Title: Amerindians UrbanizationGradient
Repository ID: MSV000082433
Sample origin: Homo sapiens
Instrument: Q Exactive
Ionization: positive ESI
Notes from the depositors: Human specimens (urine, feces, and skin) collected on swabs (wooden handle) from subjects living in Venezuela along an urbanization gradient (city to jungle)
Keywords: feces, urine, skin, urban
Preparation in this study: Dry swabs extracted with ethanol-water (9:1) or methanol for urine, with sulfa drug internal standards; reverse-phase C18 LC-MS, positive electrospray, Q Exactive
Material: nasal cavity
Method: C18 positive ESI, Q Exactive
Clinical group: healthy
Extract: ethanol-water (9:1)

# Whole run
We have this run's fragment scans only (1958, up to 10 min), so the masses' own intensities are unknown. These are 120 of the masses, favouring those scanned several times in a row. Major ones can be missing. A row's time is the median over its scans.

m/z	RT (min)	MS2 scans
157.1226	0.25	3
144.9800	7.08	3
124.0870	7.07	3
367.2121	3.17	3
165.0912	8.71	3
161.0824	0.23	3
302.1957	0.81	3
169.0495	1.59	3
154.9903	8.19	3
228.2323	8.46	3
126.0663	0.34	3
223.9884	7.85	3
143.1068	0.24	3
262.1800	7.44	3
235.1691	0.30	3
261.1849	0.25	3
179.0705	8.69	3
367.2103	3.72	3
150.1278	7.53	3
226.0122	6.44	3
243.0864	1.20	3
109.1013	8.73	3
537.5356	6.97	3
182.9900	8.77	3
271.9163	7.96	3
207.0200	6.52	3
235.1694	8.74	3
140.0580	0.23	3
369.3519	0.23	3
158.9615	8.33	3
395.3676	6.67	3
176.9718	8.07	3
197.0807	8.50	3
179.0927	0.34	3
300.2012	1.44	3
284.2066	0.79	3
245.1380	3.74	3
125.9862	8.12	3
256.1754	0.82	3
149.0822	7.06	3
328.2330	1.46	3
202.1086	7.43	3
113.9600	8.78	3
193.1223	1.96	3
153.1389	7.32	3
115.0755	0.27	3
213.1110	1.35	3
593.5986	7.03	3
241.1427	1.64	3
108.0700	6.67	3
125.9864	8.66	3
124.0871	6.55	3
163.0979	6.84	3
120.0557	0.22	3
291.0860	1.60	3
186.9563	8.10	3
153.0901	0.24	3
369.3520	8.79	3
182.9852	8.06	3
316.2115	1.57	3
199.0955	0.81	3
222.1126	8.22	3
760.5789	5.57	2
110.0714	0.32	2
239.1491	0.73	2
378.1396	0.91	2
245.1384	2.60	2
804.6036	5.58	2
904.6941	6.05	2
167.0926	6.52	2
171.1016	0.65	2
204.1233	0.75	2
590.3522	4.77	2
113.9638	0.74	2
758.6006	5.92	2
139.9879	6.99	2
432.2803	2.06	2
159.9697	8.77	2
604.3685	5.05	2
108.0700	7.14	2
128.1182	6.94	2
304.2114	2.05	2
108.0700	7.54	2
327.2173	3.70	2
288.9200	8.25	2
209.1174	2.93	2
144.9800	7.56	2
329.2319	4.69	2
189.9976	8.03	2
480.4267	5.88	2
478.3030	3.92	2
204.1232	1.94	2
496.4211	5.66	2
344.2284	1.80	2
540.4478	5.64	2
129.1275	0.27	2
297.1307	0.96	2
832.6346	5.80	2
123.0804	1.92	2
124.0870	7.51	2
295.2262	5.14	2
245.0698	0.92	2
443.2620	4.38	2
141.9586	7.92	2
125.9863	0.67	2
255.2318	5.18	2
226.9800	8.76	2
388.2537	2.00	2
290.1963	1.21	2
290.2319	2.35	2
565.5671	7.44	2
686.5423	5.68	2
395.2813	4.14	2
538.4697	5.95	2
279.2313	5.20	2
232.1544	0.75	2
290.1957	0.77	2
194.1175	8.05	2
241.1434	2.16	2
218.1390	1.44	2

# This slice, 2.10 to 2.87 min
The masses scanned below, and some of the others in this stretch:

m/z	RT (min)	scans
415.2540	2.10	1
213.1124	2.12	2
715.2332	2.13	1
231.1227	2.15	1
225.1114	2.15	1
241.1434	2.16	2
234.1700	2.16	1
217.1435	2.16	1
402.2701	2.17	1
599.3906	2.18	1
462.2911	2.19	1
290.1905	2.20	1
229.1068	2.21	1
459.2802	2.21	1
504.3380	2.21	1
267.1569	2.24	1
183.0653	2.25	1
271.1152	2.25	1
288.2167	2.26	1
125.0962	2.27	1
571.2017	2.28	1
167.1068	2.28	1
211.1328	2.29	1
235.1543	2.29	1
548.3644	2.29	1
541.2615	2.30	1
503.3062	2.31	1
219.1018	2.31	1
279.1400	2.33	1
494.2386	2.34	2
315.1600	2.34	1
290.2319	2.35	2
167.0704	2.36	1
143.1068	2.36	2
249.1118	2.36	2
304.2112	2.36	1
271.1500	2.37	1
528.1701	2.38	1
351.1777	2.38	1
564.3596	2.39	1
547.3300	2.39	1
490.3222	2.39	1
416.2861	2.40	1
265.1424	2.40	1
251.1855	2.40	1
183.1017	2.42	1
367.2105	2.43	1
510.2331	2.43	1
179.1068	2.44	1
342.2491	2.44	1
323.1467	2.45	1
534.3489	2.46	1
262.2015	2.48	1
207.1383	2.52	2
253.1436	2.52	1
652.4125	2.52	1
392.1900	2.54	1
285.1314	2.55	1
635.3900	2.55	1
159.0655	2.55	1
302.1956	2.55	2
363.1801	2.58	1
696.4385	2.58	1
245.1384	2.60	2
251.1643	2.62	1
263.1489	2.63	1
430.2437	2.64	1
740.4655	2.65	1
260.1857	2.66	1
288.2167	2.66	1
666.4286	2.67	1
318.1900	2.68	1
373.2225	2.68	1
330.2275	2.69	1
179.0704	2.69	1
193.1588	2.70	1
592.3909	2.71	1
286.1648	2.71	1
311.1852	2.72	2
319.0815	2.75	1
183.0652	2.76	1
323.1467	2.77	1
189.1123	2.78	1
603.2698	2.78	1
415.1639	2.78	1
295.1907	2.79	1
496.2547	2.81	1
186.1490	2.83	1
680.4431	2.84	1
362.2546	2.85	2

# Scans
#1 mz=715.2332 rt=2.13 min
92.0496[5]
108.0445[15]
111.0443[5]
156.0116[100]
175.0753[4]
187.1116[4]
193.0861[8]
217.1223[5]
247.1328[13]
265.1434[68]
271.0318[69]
Best formula C26H42N4O17S as [M+H]+; not identified further.
Annotated peaks: 265.1434 C15H21O4+ | 247.1328 C15H19O3+ | 217.1223 C14H17O2+ | 193.0861 C11H13O3+ | 187.1116 C13H15O+ | 175.0753 C11H11O2+ | 156.0116 C6H6NO2S+ | 111.0443 C6H7O2+ | 108.0445 C6H6NO+ | 92.0496 C6H6N+

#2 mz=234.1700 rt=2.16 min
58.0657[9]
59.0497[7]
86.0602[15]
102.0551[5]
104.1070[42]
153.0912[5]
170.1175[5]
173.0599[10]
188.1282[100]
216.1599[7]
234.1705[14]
The ion is C11H24NO4+. Likely class: Organooxygen compounds.
Annotated peaks: 234.1705 C11H24NO4+ precursor | 216.1599 C11H22NO3+ loss of H2O | 188.1282 C9H18NO3+ loss of C2H6O | 170.1175 C9H16NO2+ | 153.0912 C9H13O2+ | 104.1070 C5H14NO+ | 102.0551 C4H8NO2+ | 86.0602 C4H8NO+ | 59.0497 C3H7O+ | 58.0657 C3H8N+

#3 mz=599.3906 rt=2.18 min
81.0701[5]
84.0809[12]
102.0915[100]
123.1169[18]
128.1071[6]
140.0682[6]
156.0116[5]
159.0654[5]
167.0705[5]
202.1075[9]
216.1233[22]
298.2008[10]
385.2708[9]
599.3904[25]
Small ions: 123.1169 C9H15+, 84.0809 C5H10N+, 81.0701 C6H9+. Ranked ion formulas (unconfirmed): C31H55N2O9+ 0.38. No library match.

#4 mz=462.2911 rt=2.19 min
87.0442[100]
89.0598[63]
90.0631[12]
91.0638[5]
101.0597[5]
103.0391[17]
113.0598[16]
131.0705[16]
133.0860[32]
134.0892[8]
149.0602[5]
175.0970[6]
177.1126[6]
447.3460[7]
Ion C19H44NO11+, likely [M+NH4]+ of C19H40O11; structure open. Likely class: Organooxygen compounds.
Annotated peaks: 177.1126 C8H17O4+ | 175.0970 C8H15O4+ | 149.0602 C9H9O2+ | 133.0860 C6H13O3+ | 131.0705 C6H11O3+ | 113.0598 C6H9O2+ | 103.0391 C4H7O3+ | 101.0597 C5H9O2+ | 89.0598 C4H9O2+ | 87.0442 C4H7O2+
Candidates for C19H40O11 [M+NH4]+, with the chance of each: 0.18 COC(O)COCCOCCOCCOCCOCCOCCOCCOCCO | 0.05 OCCOCCOCCOCCOCCOCCOCCOCCOCCOCO | 0.77 something else

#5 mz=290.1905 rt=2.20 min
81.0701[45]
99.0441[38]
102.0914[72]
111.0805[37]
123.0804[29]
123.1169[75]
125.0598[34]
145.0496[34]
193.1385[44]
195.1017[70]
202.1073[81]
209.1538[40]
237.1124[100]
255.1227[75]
Small ions: 123.1169 C9H15+, 81.0701 C6H9+. Formula: undetermined. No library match.

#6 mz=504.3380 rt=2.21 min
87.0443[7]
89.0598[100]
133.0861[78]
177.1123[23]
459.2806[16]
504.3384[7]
[M+NH4]+ of C22H46O11; best candidate, uncertain: CCOCCOCCOCCOCCOCCOCCOCCOCCOCCOCCO. Likely class: Organooxygen compounds.
Annotated peaks: 504.3384 C22H50NO11+ precursor | 459.2806 C20H43O11+ loss of C2H7N | 177.1123 C8H17O4+ | 133.0861 C6H13O3+ | 89.0598 C4H9O2+ | 87.0443 C4H7O2+
Candidates for C22H46O11 [M+NH4]+, with the chance of each: 0.64 CCOCCOCCOCCOCCOCCOCCOCCOCCOCCOCCO | 0.03 OCCOCCOCCOCCOCCCCOCCOCCOCCOCCOCCO | 0.33 something else

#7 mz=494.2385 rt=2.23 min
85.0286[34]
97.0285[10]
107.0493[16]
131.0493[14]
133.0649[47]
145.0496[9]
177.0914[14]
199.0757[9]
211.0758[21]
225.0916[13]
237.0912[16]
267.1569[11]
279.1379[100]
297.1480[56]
Ion C25H36NO9+, likely [M+NH4]+ of C25H32O9; structure open.
Annotated peaks: 297.1480 C19H21O3+ | 237.0912 C16H13O2+ | 225.0916 C15H13O2+ | 211.0758 C14H11O2+ | 199.0757 C13H11O2+ | 177.0914 C11H13O2+ | 145.0496 C6H9O4+ | 133.0649 C9H9O+ | 131.0493 C9H7O+ | 107.0493 C7H7O+ | 97.0285 C5H5O2+ | 85.0286 C4H5O2+

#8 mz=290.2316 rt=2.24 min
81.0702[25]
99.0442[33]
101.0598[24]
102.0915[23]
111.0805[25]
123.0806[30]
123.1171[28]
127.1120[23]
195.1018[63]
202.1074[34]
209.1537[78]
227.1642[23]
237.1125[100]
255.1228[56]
Tentative composition C15H32NO4+.
Annotated peaks: 227.1642 C13H23O3+ | 209.1537 C13H21O2+ | 127.1120 C8H15O+ | 123.1171 C9H15+ | 111.0805 C7H11O+ | 101.0598 C5H9O2+ | 99.0442 C5H7O2+ | 81.0702 C6H9+

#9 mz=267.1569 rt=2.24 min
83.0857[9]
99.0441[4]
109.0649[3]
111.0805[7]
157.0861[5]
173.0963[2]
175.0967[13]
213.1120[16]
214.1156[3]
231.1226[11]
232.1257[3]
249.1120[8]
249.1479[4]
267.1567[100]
Ion C13H24NaO4+, likely [M+Na]+ of C13H24O4; structure open. Another ion of the same compound would help confirm this.
Annotated peaks: 267.1567 C13H24NaO4+ precursor | 175.0967 C8H15O4+ loss of C5H9Na | 157.0861 C8H13O3+ | 111.0805 C7H11O+ | 109.0649 C7H9O+ | 99.0441 C5H7O2+ | 83.0857 C6H11+

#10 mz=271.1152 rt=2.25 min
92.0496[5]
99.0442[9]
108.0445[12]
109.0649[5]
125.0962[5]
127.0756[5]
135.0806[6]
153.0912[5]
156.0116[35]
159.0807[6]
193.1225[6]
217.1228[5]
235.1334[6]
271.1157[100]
The ion is C11H20NaO6+. Another ion of the same compound would help confirm this.

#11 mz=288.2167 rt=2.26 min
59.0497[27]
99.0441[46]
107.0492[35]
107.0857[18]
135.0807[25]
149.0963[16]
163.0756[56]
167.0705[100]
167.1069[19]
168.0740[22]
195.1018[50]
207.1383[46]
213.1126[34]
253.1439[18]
Tentative composition C15H30NO4+. This scan alone may not settle the call. Much of the strong signal is not assigned to this ion.

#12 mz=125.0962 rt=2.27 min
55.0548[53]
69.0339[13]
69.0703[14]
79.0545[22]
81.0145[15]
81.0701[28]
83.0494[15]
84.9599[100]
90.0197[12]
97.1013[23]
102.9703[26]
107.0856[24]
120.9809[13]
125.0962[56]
The ion is C8H13O+. May be an in-source fragment.
Annotated peaks: 107.0856 C8H11+ loss of H2O | 97.1013 C7H13+ loss of CO | 83.0494 C5H7O+ loss of C3H6 | 81.0701 C6H9+ loss of C2H4O | 79.0545 C6H7+ loss of C2H6O | 69.0703 C5H9+ loss of C3H4O | 69.0339 C4H5O+ loss of C4H8 | 55.0548 C4H7+ loss of C4H6O

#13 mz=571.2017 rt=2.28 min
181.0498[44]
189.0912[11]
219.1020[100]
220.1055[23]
Tentative composition C26H35O14+.
Annotated peaks: 219.1020 C13H15O3+ | 189.0912 C12H13O2+ | 181.0498 C9H9O4+

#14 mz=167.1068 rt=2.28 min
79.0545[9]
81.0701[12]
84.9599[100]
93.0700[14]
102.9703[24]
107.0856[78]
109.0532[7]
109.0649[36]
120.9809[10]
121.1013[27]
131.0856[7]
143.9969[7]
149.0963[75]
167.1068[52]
The ion is C10H15O2+.
Annotated peaks: 167.1068 C10H15O2+ precursor | 149.0963 C10H13O+ loss of H2O | 131.0856 C10H11+ loss of 2 H2O | 109.0649 C7H9O+ loss of C3H6O | 107.0856 C8H11+ loss of C2H4O2 | 93.0700 C7H9+ loss of C3H6O2 | 81.0701 C6H9+ loss of C4H6O2 | 79.0545 C6H7+ loss of C4H8O2

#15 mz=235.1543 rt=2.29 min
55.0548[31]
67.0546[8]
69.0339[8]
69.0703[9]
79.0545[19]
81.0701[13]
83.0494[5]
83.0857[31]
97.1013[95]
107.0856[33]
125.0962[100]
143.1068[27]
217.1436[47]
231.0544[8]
Tentatively the lipid MG 8:0;O (C11H22O5, [M+H]+).
Annotated peaks: 217.1436 C11H21O4+ loss of H2O | 143.1068 C8H15O2+ loss of C3H8O3 | 107.0856 C8H11+ | 97.1013 C7H13+ | 83.0857 C6H11+ | 83.0494 C5H7O+ | 81.0701 C6H9+ | 79.0545 C6H7+ | 69.0703 C5H9+ | 69.0339 C4H5O+ | 67.0546 C5H7+ | 55.0548 C4H7+

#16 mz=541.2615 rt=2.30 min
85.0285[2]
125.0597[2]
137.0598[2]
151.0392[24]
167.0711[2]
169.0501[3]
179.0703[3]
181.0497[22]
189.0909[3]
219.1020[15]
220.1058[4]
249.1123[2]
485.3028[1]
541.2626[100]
Likely undecaethylene glycol, OCCOCCOCCOCCOCCOCCOCCOCCOCCOCCOCCO (C22H46O12, [M+K]+). Likely class: Organooxygen compounds. Another ion of the same compound would help confirm this.
Annotated peaks: 541.2626 C22H46KO12+ precursor | 249.1123 C14H17O4+ | 219.1020 C13H15O3+ | 189.0909 C12H13O2+ | 181.0497 C9H9O4+ | 179.0703 C10H11O3+ | 169.0501 C8H9O4+ | 167.0711 C9H11O3+ | 151.0392 C8H7O3+ | 137.0598 C8H9O2+ | 125.0597 C7H9O2+ | 85.0285 C4H5O2+

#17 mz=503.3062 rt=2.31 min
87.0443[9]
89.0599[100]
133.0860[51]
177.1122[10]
Comes out with scan 16, and the two masses fit one molecule, C22H46O12, as [M+K]+ there and [M+H]+ here. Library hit: undecaethylene glycol; C22H46O12; [M+H]+; OCCOCCOCCOCCOCCOCCOCCOCCOCCOCCOCCO.
Annotated peaks: 177.1122 C8H17O4+ (piece *CCOCCOCCOCCO) | 133.0860 C6H13O3+ (piece *CCOCCOCCO) | 89.0599 C4H9O2+ (piece *CCOCCO) | 87.0443 C4H7O2+

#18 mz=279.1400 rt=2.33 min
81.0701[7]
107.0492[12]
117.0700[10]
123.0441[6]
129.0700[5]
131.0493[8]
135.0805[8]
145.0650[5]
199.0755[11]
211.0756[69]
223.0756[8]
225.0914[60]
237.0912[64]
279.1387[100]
Ion C19H19O2+, likely [M+H]+ of C19H18O2; structure open.
Annotated peaks: 279.1387 C19H19O2+ precursor | 237.0912 C16H13O2+ loss of C3H6 | 225.0914 C15H13O2+ loss of C4H6 | 223.0756 C15H11O2+ loss of C4H8 | 211.0756 C14H11O2+ loss of C5H8 | 199.0755 C13H11O2+ loss of C6H8 | 145.0650 C10H9O+ | 135.0805 C9H11O+ | 131.0493 C9H7O+ | 129.0700 C10H9+ | 123.0441 C7H7O2+ | 117.0700 C9H9+ | 107.0492 C7H7O+ | 81.0701 C6H9+

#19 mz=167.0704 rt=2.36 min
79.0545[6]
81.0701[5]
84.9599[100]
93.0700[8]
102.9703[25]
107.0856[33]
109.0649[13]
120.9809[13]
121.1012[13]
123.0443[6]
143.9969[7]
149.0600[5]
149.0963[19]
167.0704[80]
Ion C9H11O3+, likely [M+H]+ of C9H10O3; structure open. Much of the strong signal is not assigned to this ion.

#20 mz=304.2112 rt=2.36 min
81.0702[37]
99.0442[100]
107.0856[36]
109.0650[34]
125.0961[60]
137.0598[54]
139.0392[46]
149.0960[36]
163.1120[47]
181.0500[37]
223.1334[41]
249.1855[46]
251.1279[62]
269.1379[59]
Tentatively the lipid CAR 8:0;O (C15H29NO5, [M+H]+). This scan alone may not settle the call.
Annotated peaks: 223.1334 C13H19O3+ | 163.1120 C11H15O+ | 149.0960 C10H13O+ | 139.0392 C7H7O3+ | 137.0598 C8H9O2+ | 109.0650 C7H9O+ | 107.0856 C8H11+ | 99.0442 C5H7O2+ | 81.0702 C6H9+

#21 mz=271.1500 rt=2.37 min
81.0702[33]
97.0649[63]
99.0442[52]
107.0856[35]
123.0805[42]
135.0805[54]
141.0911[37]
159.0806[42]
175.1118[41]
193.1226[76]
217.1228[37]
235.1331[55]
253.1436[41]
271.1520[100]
Small ions: 107.0856 C8H11+, 81.0702 C6H9+. Formula: undetermined. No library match.

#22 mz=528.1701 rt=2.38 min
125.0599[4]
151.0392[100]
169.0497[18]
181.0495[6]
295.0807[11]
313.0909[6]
Ion C23H30NO13+, likely [M+NH4]+ of C23H26O13; structure open. Likely class: Tannins.
Annotated peaks: 313.0909 C14H17O8+ | 295.0807 C14H15O7+ | 181.0495 C9H9O4+ | 169.0497 C8H9O4+ | 151.0392 C8H7O3+ | 125.0599 C7H9O2+

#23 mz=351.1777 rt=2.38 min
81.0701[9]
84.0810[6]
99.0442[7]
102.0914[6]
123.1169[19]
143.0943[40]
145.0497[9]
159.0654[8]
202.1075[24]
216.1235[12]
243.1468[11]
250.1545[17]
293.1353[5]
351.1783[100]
Small ions: 123.1169 C9H15+, 84.0810 C5H10N+, 81.0701 C6H9+. Ranked ion formulas (unconfirmed): C14H27N2O8+ 0.09. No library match.

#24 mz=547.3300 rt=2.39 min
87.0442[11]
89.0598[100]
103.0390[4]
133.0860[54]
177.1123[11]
Likely dodecaethylene glycol, OCCOCCOCCOCCOCCOCCOCCOCCOCCOCCOCCOCCO (C24H50O13, [M+H]+). Likely class: Organooxygen compounds.
Annotated peaks: 177.1123 C8H17O4+ (piece *CCOCCOCCOCCO) | 133.0860 C6H13O3+ (piece *CCOCCOCCO) | 103.0390 C4H7O3+ | 89.0598 C4H9O2+ (piece *CCOCCO) | 87.0442 C4H7O2+
Candidates for C24H50O13 [M+H]+, with the chance of each: 0.84 dodecaethylene glycol, OCCOCCOCCOCCOCCOCCOCCOCCOCCOCCOCCOCCO | 0.16 something else

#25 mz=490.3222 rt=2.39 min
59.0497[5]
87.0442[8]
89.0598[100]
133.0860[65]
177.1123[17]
Likely COCCOCCOCCOCCOCCOCCOCCOCCOCCOCCO (C21H44O11, [M+NH4]+). Likely class: Organooxygen compounds.
Annotated peaks: 177.1123 C8H17O4+ | 133.0860 C6H13O3+ | 89.0598 C4H9O2+ | 87.0442 C4H7O2+ | 59.0497 C3H7O+
Candidates for C21H44O11 [M+NH4]+, with the chance of each: 0.72 COCCOCCOCCOCCOCCOCCOCCOCCOCCOCCO | 0.28 something else

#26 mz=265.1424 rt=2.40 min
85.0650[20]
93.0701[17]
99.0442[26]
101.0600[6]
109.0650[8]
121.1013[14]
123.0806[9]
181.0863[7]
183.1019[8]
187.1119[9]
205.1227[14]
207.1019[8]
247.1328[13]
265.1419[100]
Tentative composition C13H22NaO4+. Another ion of the same compound would help confirm this.
Annotated peaks: 265.1419 C13H22NaO4+ precursor | 205.1227 C13H17O2+ | 187.1119 C13H15O+ | 183.1019 C10H15O3+ loss of C3H7NaO | 181.0863 C10H13O3+ | 109.0650 C7H9O+ | 101.0600 C5H9O2+ | 99.0442 C5H7O2+ | 93.0701 C7H9+ | 85.0650 C5H9O+

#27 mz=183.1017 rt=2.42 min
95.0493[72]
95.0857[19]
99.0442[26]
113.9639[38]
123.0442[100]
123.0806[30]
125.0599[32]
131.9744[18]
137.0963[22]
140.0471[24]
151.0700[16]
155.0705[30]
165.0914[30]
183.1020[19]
Ion C10H15O3+, likely [M+H]+ of C10H14O3; structure open.
Annotated peaks: 183.1020 C10H15O3+ precursor | 165.0914 C10H13O2+ loss of H2O | 155.0705 C8H11O3+ loss of C2H4 | 140.0471 C7H8O3+• | 137.0963 C9H13O+ loss of CH2O2 | 125.0599 C7H9O2+ loss of C3H6O | 123.0442 C7H7O2+ loss of C3H8O | 99.0442 C5H7O2+ loss of C5H8O | 95.0857 C7H11+ loss of C3H4O3 | 95.0493 C6H7O+ loss of C4H8O2

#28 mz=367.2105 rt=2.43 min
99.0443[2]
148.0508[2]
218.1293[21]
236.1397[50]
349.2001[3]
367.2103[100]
[M+Na]+ of C18H32O6; a weak lead is delta14-9-PhytoF, CCC(O)C=CC(O)C1CC(O)C(CCCCCCCC(=O)O)O1 or something close to it.
Annotated peaks: 367.2103 C18H32NaO6+ precursor | 349.2001 C18H30NaO5+ loss of H2O | 99.0443 C5H7O2+
Candidates for C18H32O6 [M+Na]+, with the chance of each: 0.14 delta14-9-PhytoF, CCC(O)C=CC(O)C1CC(O)C(CCCCCCCC(=O)O)O1 | 0.06 delta10-13-PhytoF, CCC1OC(C(O)C=CC(O)CCCCCCCC(=O)O)CC1O | 0.06 delta14-10-PhytoF, CCC(O)C=CC1OC(C(O)CCCCCCCC(=O)O)CC1O | 0.06 FA 18:2+4O, CCC(O)C1CC(O)C(C=CC(O)CCCCCCCC(=O)O)O1 | 0.05 CCC(O)C1CC(O)C(CC=CCC(O)CCCCCC(=O)O)O1 | 0.63 something else

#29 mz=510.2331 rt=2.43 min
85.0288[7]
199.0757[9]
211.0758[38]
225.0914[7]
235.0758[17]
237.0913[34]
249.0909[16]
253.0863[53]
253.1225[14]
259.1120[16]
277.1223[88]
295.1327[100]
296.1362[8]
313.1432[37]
Ion C25H36NO10+, likely [M+NH4]+ of C25H32O10; structure open.
Annotated peaks: 313.1432 C19H21O4+ | 277.1223 C19H17O2+ | 259.1120 C19H15O+ | 253.1225 C17H17O2+ | 253.0863 C16H13O3+ | 249.0909 C17H13O2+ | 237.0913 C16H13O2+ | 235.0758 C16H11O2+ | 225.0914 C15H13O2+ | 211.0758 C14H11O2+ | 199.0757 C13H11O2+ | 85.0288 C4H5O2+

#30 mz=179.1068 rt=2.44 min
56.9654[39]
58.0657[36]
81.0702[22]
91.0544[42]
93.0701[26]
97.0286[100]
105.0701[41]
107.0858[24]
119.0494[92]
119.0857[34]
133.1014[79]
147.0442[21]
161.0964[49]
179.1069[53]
Ion C11H15O2+, likely [M+H]+ of C11H14O2; structure open.
Annotated peaks: 179.1069 C11H15O2+ precursor | 161.0964 C11H13O+ loss of H2O | 133.1014 C10H13+ loss of CH2O2 | 119.0857 C9H11+ loss of C2H4O2 | 119.0494 C8H7O+ loss of C3H8O | 107.0858 C8H11+ loss of C3H4O2 | 105.0701 C8H9+ loss of C3H6O2 | 97.0286 C5H5O2+ loss of C6H10 | 93.0701 C7H9+ loss of C4H6O2 | 91.0544 C7H7+ loss of C4H8O2 | 81.0702 C6H9+ loss of C5H6O2

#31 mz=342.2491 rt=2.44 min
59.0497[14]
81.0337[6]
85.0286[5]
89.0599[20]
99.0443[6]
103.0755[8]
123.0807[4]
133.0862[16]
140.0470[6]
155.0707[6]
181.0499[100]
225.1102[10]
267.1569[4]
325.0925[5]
Ion C15H36NO7+, likely [M+NH4]+ of C15H32O7; structure open.

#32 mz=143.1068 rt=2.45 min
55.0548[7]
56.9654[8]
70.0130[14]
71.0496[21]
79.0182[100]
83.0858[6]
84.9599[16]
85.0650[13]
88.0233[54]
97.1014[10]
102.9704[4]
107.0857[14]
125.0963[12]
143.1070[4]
Ion C8H15O2+, likely [M+H]+ of C8H14O2; structure open. Much of the strong signal is not assigned to this ion.

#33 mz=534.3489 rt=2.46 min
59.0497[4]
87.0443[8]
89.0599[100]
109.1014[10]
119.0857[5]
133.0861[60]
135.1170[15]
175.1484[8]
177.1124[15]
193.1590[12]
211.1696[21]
Ion C23H52NO12+, likely [M+NH4]+ of C23H48O12; structure open. Likely class: Organooxygen compounds.
Annotated peaks: 211.1696 C13H23O2+ | 193.1590 C13H21O+ | 177.1124 C8H17O4+ | 175.1484 C13H19+ | 135.1170 C10H15+ | 133.0861 C6H13O3+ | 119.0857 C9H11+ | 109.1014 C8H13+ | 89.0599 C4H9O2+ | 87.0443 C4H7O2+ | 59.0497 C3H7O+
Candidates for C23H48O12 [M+NH4]+, with the chance of each: 0.13 COCCOCCOCCOCCOCCOCCOCCOCCOCCOCCOCCO | 0.04 CC(O)COCCOCCOCCOCCOCCOCCOCCOCCOCCOCCO | 0.83 something else

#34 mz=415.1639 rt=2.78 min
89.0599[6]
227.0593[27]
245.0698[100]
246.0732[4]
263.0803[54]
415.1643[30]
Formula only (level 4): ion C18H20FN8O3+; adduct uncertain.
Annotated peaks: 415.1643 C18H20FN8O3+ precursor | 245.0698 C9H6FN8+ | 227.0593 C11H6FN5+•

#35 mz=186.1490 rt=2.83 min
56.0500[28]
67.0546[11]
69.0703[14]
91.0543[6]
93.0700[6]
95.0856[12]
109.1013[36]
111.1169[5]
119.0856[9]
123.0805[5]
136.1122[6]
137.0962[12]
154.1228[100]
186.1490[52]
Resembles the [M+H]+ spectrum of Val-C6:0 (CCCCCC(=O)NC(C(=O)O)C(C)C, m/z 216.1594); the precursor differs by -CH2O. (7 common, 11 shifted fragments) So [M+H]+ of C10H19NO2. The scaffold is a hypothesis.
Annotated peaks: 186.1490 C10H20NO2+ precursor | 154.1228 C9H16NO+ loss of CH4O | 137.0962 C9H13O+ | 136.1122 C9H14N+ | 119.0856 C9H11+ | 111.1169 C8H15+ loss of C2H5NO2 | 109.1013 C8H13+ loss of C2H7NO2 | 95.0856 C7H11+ loss of C3H9NO2 | 93.0700 C7H9+ | 69.0703 C5H9+ | 67.0546 C5H7+ | 56.0500 C3H6N+

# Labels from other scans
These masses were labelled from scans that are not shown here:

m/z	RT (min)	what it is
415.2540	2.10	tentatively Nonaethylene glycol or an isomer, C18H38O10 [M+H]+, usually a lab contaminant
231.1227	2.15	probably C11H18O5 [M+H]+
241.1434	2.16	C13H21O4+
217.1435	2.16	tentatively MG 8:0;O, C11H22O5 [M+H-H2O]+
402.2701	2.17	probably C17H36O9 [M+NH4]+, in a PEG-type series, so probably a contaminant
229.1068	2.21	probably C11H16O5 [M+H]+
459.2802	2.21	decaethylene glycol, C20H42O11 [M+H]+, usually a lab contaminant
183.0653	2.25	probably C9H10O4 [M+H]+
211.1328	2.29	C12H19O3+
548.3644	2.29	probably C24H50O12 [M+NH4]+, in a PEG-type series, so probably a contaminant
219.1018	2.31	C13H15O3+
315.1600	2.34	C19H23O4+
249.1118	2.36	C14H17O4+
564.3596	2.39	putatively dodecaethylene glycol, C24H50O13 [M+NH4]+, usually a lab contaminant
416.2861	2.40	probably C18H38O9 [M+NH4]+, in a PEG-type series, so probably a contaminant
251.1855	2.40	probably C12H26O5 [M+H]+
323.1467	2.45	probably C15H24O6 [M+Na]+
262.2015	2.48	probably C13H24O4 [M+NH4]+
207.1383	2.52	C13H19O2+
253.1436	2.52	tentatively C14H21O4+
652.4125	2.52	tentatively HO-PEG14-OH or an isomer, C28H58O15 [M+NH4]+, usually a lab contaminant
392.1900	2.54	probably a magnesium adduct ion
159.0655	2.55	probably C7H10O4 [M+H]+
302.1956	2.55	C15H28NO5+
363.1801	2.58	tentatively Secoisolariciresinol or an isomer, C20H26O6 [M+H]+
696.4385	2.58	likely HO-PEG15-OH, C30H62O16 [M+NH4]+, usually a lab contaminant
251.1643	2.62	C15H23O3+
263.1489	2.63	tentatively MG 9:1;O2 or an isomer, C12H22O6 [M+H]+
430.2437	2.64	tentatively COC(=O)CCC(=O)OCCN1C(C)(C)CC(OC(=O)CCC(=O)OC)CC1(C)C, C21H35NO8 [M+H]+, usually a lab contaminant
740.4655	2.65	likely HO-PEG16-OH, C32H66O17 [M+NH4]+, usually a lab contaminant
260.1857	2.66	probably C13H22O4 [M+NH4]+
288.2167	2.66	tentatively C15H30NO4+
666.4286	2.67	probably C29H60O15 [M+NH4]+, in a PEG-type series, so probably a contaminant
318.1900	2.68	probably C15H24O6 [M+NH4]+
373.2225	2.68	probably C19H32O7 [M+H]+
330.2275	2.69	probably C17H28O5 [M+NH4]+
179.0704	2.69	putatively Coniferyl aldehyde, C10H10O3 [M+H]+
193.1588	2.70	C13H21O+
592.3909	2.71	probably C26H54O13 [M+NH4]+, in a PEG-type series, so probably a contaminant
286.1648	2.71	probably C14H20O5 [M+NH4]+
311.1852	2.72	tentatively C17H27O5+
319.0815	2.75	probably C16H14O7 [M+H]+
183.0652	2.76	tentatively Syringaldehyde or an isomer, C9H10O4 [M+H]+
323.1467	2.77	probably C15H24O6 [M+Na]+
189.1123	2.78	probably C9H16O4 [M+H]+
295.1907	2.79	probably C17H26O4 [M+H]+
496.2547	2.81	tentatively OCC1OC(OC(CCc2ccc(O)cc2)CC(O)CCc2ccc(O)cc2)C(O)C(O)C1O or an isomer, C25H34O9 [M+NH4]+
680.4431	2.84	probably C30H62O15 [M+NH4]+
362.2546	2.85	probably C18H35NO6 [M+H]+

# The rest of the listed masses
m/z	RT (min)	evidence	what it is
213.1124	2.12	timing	probably [M+H-H2O]+ of the molecule that gives 231.1227 (C11H18O5)
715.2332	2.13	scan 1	probably C26H42N4O17S [M+H]+
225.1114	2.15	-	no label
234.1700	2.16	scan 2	C11H24NO4+
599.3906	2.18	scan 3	no label
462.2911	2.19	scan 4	probably C19H40O11 [M+NH4]+
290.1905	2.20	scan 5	no label
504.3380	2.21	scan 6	tentatively CCOCCOCCOCCOCCOCCOCCOCCOCCOCCOCCO, C22H46O11 [M+NH4]+, usually a lab contaminant
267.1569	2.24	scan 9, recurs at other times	probably C13H24O4 [M+Na]+ (perhaps background, or a peak's tail)
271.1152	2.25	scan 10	probably C11H20NaO6+
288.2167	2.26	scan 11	tentatively C15H30NO4+ (the spectrum may be mixed)
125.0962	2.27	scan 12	C8H13O+
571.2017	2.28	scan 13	tentatively C26H35O14+
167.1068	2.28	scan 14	C10H15O2+
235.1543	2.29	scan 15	tentatively MG 8:0;O, C11H22O5 [M+H]+
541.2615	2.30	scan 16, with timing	probably [M+K]+ of the molecule that gives 503.3062 (putatively undecaethylene glycol), usually a lab contaminant
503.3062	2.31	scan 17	putatively undecaethylene glycol, C22H46O12 [M+H]+, usually a lab contaminant
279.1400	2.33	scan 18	probably C19H18O2 [M+H]+
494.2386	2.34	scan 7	probably C25H32O9 [M+NH4]+
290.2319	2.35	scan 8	tentatively C15H32NO4+
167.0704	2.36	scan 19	probably C9H10O3 [M+H]+ (the spectrum may be mixed)
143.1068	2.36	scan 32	probably C8H14O2 [M+H]+ (the spectrum may be mixed)
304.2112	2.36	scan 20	tentatively CAR 8:0;O, C15H29NO5 [M+H]+
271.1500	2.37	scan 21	no label
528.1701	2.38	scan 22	probably C23H26O13 [M+NH4]+
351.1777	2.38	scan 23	no label
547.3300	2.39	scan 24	likely dodecaethylene glycol, C24H50O13 [M+H]+, usually a lab contaminant
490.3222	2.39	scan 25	likely COCCOCCOCCOCCOCCOCCOCCOCCOCCOCCO, C21H44O11 [M+NH4]+, usually a lab contaminant
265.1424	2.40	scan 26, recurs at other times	tentatively C13H22NaO4+ (perhaps background, or a peak's tail)
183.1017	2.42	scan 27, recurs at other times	probably C10H14O3 [M+H]+ (perhaps background, or a peak's tail)
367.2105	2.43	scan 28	tentatively delta14-9-PhytoF or an isomer, C18H32O6 [M+Na]+
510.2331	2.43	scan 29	probably C25H32O10 [M+NH4]+
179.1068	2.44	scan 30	probably C11H14O2 [M+H]+
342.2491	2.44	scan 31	probably C15H32O7 [M+NH4]+
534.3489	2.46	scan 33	probably C23H48O12 [M+NH4]+, in a PEG-type series, so probably a contaminant
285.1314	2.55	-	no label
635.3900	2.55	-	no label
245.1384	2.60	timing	probably [M+H-H2O]+ of the molecule that gives 263.1489 (tentatively MG 9:1;O2 or an isomer)
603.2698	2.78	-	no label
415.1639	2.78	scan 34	C18H20FN8O3+
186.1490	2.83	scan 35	probably C10H19NO2 [M+H]+

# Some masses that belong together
- At 2.15 min, 2 masses probably come from one molecule, C11H18O5: 231.1227 [M+H]+ and 213.1124 [M+H-H2O]+.
- At 2.31 min, 2 masses probably come from one molecule, putatively undecaethylene glycol (C22H46O12), usually a lab contaminant: 503.3062 [M+H]+ and 541.2615 [M+K]+.
- At 2.63 min, 2 masses probably come from one molecule, tentatively MG 9:1;O2 or an isomer (C12H22O6): 263.1489 [M+H]+ and 245.1384 [M+H-H2O]+.